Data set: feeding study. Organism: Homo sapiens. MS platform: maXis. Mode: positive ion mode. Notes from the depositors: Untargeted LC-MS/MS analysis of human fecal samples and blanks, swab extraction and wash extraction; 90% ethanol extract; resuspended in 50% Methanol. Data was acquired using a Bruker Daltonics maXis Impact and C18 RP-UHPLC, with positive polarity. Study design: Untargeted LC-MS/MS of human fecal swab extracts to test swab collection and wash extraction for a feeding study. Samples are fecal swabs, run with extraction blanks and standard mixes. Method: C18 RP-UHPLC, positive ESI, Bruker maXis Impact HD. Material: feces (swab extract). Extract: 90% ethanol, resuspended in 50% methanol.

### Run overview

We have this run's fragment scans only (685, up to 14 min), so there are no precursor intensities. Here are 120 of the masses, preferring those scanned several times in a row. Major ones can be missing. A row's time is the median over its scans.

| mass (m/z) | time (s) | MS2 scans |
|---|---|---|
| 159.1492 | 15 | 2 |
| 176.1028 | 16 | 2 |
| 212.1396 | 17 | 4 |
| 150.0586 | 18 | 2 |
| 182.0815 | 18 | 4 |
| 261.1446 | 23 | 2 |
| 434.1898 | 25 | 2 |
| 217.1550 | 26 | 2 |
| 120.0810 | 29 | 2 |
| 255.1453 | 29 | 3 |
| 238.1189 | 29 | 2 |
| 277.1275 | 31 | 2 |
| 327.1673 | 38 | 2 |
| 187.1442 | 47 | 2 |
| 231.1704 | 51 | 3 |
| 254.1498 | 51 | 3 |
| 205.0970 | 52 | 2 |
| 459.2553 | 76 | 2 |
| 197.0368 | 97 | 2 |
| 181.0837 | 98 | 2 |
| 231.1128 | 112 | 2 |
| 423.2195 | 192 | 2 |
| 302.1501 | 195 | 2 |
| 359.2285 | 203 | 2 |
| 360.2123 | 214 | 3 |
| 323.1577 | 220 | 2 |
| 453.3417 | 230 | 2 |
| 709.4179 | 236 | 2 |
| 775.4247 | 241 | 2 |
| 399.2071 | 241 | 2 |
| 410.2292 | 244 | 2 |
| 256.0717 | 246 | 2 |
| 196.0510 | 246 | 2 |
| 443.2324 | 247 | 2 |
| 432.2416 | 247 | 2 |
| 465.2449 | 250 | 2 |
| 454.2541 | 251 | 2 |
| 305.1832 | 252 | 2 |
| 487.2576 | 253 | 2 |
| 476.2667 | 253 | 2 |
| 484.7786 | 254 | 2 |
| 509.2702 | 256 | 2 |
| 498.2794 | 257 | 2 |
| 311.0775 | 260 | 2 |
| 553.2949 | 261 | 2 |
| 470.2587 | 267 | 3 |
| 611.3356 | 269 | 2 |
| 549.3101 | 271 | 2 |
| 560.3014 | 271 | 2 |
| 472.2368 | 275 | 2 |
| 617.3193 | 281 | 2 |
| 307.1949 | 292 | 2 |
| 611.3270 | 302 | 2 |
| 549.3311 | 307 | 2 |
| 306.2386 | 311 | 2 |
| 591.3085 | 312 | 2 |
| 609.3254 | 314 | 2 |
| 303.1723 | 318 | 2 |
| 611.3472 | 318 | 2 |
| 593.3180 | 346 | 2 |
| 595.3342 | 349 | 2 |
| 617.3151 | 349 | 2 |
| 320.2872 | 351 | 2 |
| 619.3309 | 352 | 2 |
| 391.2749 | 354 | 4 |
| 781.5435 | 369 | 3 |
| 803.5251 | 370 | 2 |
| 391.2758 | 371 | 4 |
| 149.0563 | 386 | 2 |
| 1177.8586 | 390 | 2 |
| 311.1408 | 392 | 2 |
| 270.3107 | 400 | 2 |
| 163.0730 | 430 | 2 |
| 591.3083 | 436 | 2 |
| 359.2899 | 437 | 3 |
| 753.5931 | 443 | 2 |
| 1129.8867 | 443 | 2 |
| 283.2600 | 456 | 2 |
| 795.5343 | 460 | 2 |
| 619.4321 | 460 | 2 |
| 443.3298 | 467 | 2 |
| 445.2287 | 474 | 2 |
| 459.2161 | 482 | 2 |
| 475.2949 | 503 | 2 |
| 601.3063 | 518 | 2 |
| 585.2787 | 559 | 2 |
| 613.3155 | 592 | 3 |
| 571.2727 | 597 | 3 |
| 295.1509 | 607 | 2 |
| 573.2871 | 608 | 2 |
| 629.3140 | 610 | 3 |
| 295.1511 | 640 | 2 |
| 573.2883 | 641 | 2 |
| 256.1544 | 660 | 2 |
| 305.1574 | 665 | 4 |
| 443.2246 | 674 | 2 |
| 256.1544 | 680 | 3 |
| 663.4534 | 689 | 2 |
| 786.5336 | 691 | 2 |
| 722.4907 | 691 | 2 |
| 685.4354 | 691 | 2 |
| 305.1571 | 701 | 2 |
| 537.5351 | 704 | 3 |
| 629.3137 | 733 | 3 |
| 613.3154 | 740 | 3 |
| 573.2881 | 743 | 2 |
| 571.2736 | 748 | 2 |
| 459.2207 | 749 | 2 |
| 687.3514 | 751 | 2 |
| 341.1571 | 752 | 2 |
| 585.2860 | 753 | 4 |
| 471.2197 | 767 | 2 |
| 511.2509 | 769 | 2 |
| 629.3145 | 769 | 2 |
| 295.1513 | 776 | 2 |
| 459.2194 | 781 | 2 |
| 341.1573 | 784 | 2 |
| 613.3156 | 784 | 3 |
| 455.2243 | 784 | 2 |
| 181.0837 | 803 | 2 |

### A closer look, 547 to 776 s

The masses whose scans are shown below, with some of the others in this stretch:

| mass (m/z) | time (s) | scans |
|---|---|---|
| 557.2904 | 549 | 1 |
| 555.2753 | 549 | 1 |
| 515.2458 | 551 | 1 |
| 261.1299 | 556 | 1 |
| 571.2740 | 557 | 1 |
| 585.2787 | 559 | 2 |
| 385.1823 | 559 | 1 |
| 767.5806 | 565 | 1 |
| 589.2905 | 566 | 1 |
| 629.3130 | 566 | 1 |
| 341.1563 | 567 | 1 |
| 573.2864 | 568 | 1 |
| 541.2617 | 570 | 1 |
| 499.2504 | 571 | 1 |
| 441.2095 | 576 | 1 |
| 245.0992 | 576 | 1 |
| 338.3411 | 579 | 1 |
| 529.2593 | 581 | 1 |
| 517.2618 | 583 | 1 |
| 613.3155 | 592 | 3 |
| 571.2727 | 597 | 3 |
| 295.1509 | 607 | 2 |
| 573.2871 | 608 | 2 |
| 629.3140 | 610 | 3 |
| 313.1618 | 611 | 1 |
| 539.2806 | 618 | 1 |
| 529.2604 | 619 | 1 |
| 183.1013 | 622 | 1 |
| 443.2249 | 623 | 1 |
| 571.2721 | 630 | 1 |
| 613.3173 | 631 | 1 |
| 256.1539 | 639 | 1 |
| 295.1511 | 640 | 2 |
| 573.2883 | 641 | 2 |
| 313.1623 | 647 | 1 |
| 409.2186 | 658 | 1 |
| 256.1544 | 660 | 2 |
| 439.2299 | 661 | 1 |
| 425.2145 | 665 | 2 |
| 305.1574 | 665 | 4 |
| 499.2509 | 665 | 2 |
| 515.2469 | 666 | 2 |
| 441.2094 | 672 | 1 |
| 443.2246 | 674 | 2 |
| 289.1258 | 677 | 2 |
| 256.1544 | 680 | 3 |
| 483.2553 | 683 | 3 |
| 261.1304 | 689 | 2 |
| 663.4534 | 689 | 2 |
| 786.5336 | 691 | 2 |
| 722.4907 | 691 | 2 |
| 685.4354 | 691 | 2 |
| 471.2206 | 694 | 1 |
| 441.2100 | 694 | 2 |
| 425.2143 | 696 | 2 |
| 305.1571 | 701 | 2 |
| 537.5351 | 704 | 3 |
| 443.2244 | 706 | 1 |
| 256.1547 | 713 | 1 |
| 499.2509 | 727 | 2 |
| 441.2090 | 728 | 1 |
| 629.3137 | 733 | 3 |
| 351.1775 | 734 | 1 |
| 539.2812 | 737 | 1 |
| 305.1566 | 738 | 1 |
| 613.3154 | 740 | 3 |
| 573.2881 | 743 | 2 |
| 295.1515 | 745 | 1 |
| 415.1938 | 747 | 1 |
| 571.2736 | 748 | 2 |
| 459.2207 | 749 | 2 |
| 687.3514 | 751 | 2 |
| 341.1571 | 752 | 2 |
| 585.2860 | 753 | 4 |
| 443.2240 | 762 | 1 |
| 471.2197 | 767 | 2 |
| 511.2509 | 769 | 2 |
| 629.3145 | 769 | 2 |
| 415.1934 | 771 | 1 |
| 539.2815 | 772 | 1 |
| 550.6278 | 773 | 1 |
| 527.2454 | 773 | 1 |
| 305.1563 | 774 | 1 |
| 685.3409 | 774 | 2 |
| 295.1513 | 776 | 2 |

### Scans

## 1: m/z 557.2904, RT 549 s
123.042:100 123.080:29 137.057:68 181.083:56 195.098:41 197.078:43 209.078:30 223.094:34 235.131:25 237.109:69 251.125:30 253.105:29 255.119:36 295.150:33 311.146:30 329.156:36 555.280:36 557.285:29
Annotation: Ranked ion formulas (unconfirmed): C26H46NaO11+ 0.09.

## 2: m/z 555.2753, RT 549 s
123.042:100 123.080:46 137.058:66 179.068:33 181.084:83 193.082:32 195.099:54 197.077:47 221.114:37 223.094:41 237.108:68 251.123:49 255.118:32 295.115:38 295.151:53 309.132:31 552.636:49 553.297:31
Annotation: Ranked ion formulas (unconfirmed): C26H44NaO11+ 0.08.

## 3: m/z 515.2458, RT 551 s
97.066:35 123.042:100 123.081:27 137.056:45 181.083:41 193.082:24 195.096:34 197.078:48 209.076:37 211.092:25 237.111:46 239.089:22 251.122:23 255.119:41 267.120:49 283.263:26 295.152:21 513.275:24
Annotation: Best ion formula, uncertain: C21H35N6O9+. The call may need more than this one scan.
Peak assignments: 97.066 = C6H9O+; 251.122 = C9H19N2O6+

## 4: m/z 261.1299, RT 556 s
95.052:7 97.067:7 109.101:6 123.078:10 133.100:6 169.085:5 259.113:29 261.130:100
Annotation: Best ion formula, uncertain: C19H17O+. A better scan would help confirm this.

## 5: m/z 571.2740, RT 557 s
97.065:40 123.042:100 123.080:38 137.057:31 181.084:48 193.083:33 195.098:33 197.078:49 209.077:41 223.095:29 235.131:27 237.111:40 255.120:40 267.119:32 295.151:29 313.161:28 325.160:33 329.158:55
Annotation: Ranked ion formulas (unconfirmed): C26H44NaO12+ 0.11.

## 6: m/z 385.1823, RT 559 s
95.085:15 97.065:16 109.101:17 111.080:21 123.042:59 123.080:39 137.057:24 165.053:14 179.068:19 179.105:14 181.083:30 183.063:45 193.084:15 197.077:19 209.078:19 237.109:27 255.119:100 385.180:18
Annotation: Ranked ion formulas (unconfirmed): C17H30NaO8+ 0.15.

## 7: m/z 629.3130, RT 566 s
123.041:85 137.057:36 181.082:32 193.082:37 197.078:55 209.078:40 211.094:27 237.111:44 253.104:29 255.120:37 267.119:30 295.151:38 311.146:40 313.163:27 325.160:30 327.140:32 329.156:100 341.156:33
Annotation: Ranked ion formulas (unconfirmed): C29H50NaO13+ 0.12.

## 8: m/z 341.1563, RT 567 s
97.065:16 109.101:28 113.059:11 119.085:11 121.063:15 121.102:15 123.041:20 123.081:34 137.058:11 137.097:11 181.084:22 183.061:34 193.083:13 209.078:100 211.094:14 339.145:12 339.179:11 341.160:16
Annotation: Ion C15H26NaO7+, likely [M+Na]+ of C15H26O7; structure open. A better scan would help confirm this.
Peak assignments: 97.065 = C6H9O+; 109.101 = C8H13+; 113.059 = C6H9O2+; 121.063 = C6H10NaO+; 121.102 = C9H13+; 137.097 = C9H13O+; 183.061 = C7H12NaO4+; 193.083 = C9H14NaO3+; 211.094 = C9H16NaO4+; 341.160 = C15H26NaO7+ (precursor)

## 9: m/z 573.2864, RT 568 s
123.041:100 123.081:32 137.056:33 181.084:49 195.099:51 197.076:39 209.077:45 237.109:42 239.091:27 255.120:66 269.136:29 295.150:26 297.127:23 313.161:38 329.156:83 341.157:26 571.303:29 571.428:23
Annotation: Ranked ion formulas (unconfirmed): C26H46NaO12+ 0.08.

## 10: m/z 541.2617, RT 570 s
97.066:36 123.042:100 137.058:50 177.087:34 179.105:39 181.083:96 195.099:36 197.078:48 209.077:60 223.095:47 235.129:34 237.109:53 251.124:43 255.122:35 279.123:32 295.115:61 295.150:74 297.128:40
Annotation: Ranked ion formulas (unconfirmed): C25H42NaO11+ 0.13.

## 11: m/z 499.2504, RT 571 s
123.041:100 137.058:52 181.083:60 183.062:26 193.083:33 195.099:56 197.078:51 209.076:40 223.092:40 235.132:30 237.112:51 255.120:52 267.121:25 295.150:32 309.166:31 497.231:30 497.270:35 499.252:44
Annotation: Ranked ion formulas (unconfirmed): C23H40NaO10+ 0.12.

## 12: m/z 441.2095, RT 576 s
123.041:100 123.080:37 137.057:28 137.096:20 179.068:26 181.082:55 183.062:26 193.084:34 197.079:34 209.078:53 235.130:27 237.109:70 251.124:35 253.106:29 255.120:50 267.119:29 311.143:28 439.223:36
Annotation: Ion C20H34NaO9+, likely [M+Na]+ of C20H34O9; structure open. A better scan would help confirm this.
Peak assignments: 137.096 = C9H13O+; 179.068 = C8H12NaO3+; 183.062 = C7H12NaO4+; 193.084 = C9H14NaO3+; 235.130 = C12H20NaO3+; 237.109 = C11H18NaO4+; 251.124 = C12H20NaO4+; 255.120 = C11H20NaO5+; 267.119 = C12H20NaO5+

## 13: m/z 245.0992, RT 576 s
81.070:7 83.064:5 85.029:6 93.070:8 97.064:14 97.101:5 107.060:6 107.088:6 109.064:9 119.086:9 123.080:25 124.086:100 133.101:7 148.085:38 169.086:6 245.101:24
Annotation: Ranked ion formulas (unconfirmed): C9H18NaO6+ 0.08. By mass alone: 93.070 C7H9+, 81.070 C6H9+.

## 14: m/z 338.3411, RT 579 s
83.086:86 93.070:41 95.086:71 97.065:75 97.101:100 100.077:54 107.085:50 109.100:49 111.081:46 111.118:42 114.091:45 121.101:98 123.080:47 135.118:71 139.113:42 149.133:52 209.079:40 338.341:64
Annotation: Ion C22H44NO+, likely [M+H]+ of C22H43NO; structure open.
Peak assignments: 83.086 = C6H11+; 93.070 = C7H9+; 95.086 = C7H11+; 97.065 = C6H9O+; 97.101 = C7H13+; 100.077 = C5H10NO+; 107.085 = C8H11+; 109.100 = C8H13+; 111.081 = C7H11O+; 111.118 = C8H15+; 114.091 = C6H12NO+; 121.101 = C9H13+; 135.118 = C10H15+; 139.113 = C9H15O+; 149.133 = C11H17+; 338.341 = C22H44NO+ (precursor)

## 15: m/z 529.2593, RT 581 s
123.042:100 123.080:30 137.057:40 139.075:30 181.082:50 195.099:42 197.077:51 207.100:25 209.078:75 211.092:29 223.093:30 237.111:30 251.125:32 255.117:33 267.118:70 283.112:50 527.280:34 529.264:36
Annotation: Ranked ion formulas (unconfirmed): C24H42NaO11+ 0.08.

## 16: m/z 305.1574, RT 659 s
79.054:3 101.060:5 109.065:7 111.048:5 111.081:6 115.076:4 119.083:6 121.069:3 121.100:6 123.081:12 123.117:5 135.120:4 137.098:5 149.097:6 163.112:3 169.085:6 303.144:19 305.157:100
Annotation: Ranked ion formulas (unconfirmed): C14H25O7+ 0.11; C12H26NaO7+ 0.11. By mass alone: 137.098 C9H13O+.

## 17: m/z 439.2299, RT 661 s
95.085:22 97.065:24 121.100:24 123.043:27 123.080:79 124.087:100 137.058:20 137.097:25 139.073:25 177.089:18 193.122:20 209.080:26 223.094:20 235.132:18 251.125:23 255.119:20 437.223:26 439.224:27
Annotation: Ranked ion formulas (unconfirmed): C21H36NaO8+ 0.12.

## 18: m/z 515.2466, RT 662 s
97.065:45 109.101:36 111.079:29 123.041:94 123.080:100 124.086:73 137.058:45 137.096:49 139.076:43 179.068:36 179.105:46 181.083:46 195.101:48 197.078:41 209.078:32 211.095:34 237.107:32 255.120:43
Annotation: Best ion formula, uncertain: C21H35N6O9+. The call may need more than this one scan.
Peak assignments: 97.065 = C6H9O+; 109.101 = C8H13+; 124.086 = C6H10N3+; 137.096 = C9H13O+; 139.076 = C8H11O2+; 179.068 = C6H7N6O+

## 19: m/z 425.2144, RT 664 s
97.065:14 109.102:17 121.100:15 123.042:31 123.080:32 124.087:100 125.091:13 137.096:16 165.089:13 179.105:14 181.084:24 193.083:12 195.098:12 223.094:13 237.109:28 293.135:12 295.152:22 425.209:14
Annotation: Best ion formula, uncertain: C20H34NaO8+. The call may need more than this one scan.
Peak assignments: 97.065 = C6H9O+; 109.102 = C8H13+; 137.096 = C9H13O+; 165.089 = C8H14NaO2+; 193.083 = C9H14NaO3+; 195.098 = C9H16NaO3+; 223.094 = C10H16NaO4+; 237.109 = C11H18NaO4+; 293.135 = C14H22NaO5+

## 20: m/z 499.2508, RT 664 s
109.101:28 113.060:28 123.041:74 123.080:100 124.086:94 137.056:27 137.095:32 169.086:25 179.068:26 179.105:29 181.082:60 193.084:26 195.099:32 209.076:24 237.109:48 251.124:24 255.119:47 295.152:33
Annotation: Best ion formula, uncertain: C23H40NaO10+.
Peak assignments: 109.101 = C8H13+; 113.060 = C6H9O2+; 169.086 = C9H13O3+; 179.068 = C8H12NaO3+; 195.099 = C9H16NaO3+; 237.109 = C11H18NaO4+; 251.124 = C12H20NaO4+

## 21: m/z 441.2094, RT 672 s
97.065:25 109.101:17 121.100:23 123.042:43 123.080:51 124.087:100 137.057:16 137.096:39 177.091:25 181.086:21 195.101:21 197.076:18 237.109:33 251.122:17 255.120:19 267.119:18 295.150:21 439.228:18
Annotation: Losses from the precursor: C6H10O4 to 295.150.

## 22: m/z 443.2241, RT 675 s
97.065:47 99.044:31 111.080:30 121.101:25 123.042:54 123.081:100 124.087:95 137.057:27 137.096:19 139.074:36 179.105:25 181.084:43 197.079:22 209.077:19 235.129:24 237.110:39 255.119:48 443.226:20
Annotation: Ranked ion formulas (unconfirmed): C20H36NaO9+ 0.13.

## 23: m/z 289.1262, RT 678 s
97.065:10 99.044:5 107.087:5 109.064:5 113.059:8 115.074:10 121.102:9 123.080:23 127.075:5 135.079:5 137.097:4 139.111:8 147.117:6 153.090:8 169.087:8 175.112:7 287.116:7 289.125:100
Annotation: Ranked ion formulas (unconfirmed): C13H21O7+ 0.34. Losses from the precursor: C6H10O5 to 127.075, C6H12O6 to 109.064. By mass alone: 121.102 C9H13+.

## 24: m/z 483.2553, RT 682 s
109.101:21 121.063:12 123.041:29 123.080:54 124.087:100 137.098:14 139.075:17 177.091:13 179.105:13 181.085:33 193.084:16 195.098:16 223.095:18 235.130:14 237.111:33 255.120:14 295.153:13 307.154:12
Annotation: Ranked ion formulas (unconfirmed): C23H40NaO9+ 0.15.

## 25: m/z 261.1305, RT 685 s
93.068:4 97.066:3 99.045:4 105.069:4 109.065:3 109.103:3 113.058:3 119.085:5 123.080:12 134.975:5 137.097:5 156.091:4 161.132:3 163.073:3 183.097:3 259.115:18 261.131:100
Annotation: Ranked ion formulas (unconfirmed): C12H21O6+ 0.15. By mass alone: 109.103 C8H13+, 97.066 C6H9O+.

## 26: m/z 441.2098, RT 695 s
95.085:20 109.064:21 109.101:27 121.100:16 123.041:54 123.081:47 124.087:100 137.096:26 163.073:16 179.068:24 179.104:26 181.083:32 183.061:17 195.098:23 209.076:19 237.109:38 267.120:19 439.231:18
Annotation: By mass alone: 109.101 C8H13+.

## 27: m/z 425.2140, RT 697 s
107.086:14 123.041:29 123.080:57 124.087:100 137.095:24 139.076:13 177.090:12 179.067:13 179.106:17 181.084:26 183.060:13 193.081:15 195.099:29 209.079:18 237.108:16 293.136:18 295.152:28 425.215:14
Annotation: Best ion formula, uncertain: C20H34NaO8+. The call may need more than this one scan.
Peak assignments: 107.086 = C8H11+; 139.076 = C8H11O2+; 179.067 = C8H12NaO3+; 195.099 = C9H16NaO3+; 237.108 = C11H18NaO4+; 293.136 = C14H22NaO5+

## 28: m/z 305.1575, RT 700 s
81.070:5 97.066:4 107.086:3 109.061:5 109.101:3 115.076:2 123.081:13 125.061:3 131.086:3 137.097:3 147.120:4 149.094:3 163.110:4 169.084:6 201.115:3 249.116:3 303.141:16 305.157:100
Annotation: Ranked ion formulas (unconfirmed): C12H26NaO7+ 0.11. By mass alone: 131.086 C10H11+, 125.061 C7H9O2+, 107.086 C8H11+.

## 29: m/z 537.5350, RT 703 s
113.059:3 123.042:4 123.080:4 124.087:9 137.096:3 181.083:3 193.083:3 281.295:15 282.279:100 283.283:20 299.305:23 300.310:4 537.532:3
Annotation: Tentatively N-[2-(hexadecanoylamino)ethyl]hexadecanamide, CCCCCCCCCCCCCCCC(=O)NCCNC(=O)CCCCCCCCCCCCCCC or a related isomer (C34H68N2O2, [M+H]+). Class: Fatty Acyls.
Peak assignments: 281.295 = C18H37N2+; 282.279 = C18H36NO+; 299.305 = C18H39N2O+; 537.532 = C34H69N2O2+ (precursor)

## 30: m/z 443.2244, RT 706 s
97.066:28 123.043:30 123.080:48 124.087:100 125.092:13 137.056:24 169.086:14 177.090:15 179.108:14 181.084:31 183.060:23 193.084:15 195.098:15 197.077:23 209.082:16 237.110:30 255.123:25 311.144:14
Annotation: Best ion formula, uncertain: C20H36NaO9+. A better scan would help confirm this.
Peak assignments: 97.066 = C6H9O+; 169.086 = C9H13O3+; 179.108 = C11H15O2+; 195.098 = C9H16NaO3+; 197.077 = C8H14NaO4+; 237.110 = C11H18NaO4+; 311.144 = C14H24NaO6+

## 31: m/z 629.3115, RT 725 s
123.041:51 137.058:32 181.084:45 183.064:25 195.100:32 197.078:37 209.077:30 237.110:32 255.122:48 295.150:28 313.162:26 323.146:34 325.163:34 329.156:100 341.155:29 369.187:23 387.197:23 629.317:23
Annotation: Ranked ion formulas (unconfirmed): C29H50NaO13+ 0.09.

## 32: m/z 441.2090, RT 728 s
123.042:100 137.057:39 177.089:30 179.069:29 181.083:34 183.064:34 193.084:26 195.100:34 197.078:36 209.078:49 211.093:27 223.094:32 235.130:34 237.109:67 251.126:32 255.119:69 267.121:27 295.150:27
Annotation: Ranked ion formulas (unconfirmed): C20H34NaO9+ 0.13. Losses from the precursor: C6H10O4 to 295.150.

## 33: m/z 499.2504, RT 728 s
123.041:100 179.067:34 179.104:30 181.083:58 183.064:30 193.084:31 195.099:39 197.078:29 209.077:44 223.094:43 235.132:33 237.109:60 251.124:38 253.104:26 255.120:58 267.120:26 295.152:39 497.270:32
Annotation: Ranked ion formulas (unconfirmed): C23H40NaO10+ 0.11.

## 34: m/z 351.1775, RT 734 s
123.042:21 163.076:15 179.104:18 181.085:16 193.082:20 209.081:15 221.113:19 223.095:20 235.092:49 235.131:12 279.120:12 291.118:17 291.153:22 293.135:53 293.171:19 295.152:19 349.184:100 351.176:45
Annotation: Ion C17H28NaO6+, likely [M+Na]+ of C17H28O6; structure open. A better scan would help confirm this.
Peak assignments: 163.076 = C10H11O2+; 179.104 = C9H16NaO2+; 193.082 = C9H14NaO3+; 221.113 = C11H18NaO3+; 235.092 = C11H16NaO4+; 291.118 = C14H20NaO5+ loss of C3H8O; 293.171 = C15H26NaO4+ loss of C2H2O2; 351.176 = C17H28NaO6+ (precursor)

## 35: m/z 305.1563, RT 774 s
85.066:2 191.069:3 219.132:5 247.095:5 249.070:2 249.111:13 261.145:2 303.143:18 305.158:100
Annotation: By mass alone: 85.066 C5H9O+.

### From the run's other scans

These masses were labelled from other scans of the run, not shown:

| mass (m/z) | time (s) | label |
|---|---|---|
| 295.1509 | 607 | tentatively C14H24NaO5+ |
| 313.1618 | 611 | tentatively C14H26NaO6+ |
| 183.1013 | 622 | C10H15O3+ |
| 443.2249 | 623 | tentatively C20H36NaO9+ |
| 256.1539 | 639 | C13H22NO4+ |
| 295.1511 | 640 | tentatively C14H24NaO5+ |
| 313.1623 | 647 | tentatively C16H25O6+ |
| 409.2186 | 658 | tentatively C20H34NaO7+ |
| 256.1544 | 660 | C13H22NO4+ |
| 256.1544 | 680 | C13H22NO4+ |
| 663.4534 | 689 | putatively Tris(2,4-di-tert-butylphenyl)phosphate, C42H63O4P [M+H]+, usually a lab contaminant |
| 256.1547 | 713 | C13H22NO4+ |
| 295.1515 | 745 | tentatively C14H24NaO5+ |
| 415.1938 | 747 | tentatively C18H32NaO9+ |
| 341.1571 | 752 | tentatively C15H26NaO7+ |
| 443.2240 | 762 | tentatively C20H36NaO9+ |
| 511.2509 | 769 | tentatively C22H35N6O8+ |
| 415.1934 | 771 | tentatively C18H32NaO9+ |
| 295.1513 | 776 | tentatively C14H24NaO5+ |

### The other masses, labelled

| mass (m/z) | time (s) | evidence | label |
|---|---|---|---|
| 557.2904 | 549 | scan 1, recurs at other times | no label (perhaps background, or a peak's tail) |
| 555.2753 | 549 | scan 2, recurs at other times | no label (perhaps background, or a peak's tail) |
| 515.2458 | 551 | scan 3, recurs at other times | tentatively C21H35N6O9+ (perhaps background, or a peak's tail) |
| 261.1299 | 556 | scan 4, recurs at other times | tentatively C19H17O+ (perhaps background, or a peak's tail) |
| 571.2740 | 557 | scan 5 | no label |
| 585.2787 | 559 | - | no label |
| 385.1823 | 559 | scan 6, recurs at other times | no label (perhaps background, or a peak's tail) |
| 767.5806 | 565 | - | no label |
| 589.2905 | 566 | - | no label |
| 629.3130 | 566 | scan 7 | no label |
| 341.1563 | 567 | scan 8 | probably C15H26O7 [M+Na]+ |
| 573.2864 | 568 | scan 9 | no label |
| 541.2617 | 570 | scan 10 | no label |
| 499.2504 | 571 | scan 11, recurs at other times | no label (perhaps background, or a peak's tail) |
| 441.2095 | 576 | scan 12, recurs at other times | probably C20H34O9 [M+Na]+ (perhaps background, or a peak's tail) |
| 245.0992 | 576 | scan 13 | no label |
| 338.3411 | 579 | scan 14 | probably C22H43NO [M+H]+ |
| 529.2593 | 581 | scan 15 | no label |
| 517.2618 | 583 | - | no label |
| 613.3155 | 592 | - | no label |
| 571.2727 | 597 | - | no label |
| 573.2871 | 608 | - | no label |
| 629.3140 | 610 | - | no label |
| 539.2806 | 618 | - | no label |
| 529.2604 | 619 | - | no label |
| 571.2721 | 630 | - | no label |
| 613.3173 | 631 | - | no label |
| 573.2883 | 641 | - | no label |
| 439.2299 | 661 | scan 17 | no label |
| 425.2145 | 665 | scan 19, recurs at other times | tentatively C20H34NaO8+ (perhaps background, or a peak's tail) |
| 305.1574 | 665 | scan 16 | no label |
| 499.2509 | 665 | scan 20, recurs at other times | tentatively C23H40NaO10+ (perhaps background, or a peak's tail) |
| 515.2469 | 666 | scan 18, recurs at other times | tentatively C21H35N6O9+ (perhaps background, or a peak's tail) |
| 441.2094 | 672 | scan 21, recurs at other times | no label (perhaps background, or a peak's tail) |
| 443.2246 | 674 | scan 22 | no label |
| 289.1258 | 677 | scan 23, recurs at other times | no label (perhaps background, or a peak's tail) |
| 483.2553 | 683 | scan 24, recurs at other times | no label (perhaps background, or a peak's tail) |
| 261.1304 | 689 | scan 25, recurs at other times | no label (perhaps background, or a peak's tail) |
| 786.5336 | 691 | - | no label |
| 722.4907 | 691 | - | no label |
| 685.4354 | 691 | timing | probably [M+Na]+ of the molecule that gives 663.4534 (putatively Tris(2,4-di-tert-butylphenyl)phosphate), usually a lab contaminant |
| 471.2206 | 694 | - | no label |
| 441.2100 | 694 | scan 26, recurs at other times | no label (perhaps background, or a peak's tail) |
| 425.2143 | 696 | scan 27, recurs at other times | tentatively C20H34NaO8+ (perhaps background, or a peak's tail) |
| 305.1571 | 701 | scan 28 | no label |
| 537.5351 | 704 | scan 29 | tentatively N-[2-(hexadecanoylamino)ethyl]hexadecanamide or an isomer, C34H68N2O2 [M+H]+, usually a lab contaminant |
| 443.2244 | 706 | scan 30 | tentatively C20H36NaO9+ |
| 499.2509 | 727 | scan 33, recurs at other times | no label (perhaps background, or a peak's tail) |
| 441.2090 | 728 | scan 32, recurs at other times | no label (perhaps background, or a peak's tail) |
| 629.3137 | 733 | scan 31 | no label |
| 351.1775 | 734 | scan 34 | probably C17H28O6 [M+Na]+ |
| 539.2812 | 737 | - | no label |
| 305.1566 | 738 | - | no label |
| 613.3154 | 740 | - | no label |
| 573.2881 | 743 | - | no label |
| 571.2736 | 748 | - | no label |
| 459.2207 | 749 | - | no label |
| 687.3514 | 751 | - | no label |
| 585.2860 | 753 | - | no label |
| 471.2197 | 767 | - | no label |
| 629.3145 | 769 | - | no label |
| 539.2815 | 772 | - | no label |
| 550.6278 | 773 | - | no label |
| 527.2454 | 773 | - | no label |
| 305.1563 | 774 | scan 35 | no label |
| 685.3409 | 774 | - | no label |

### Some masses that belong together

- At 689 s, 2 masses probably come from one molecule, putatively Tris(2,4-di-tert-butylphenyl)phosphate (C42H63O4P), usually a lab contaminant: 663.4534 [M+H]+ and 685.4354 [M+Na]+.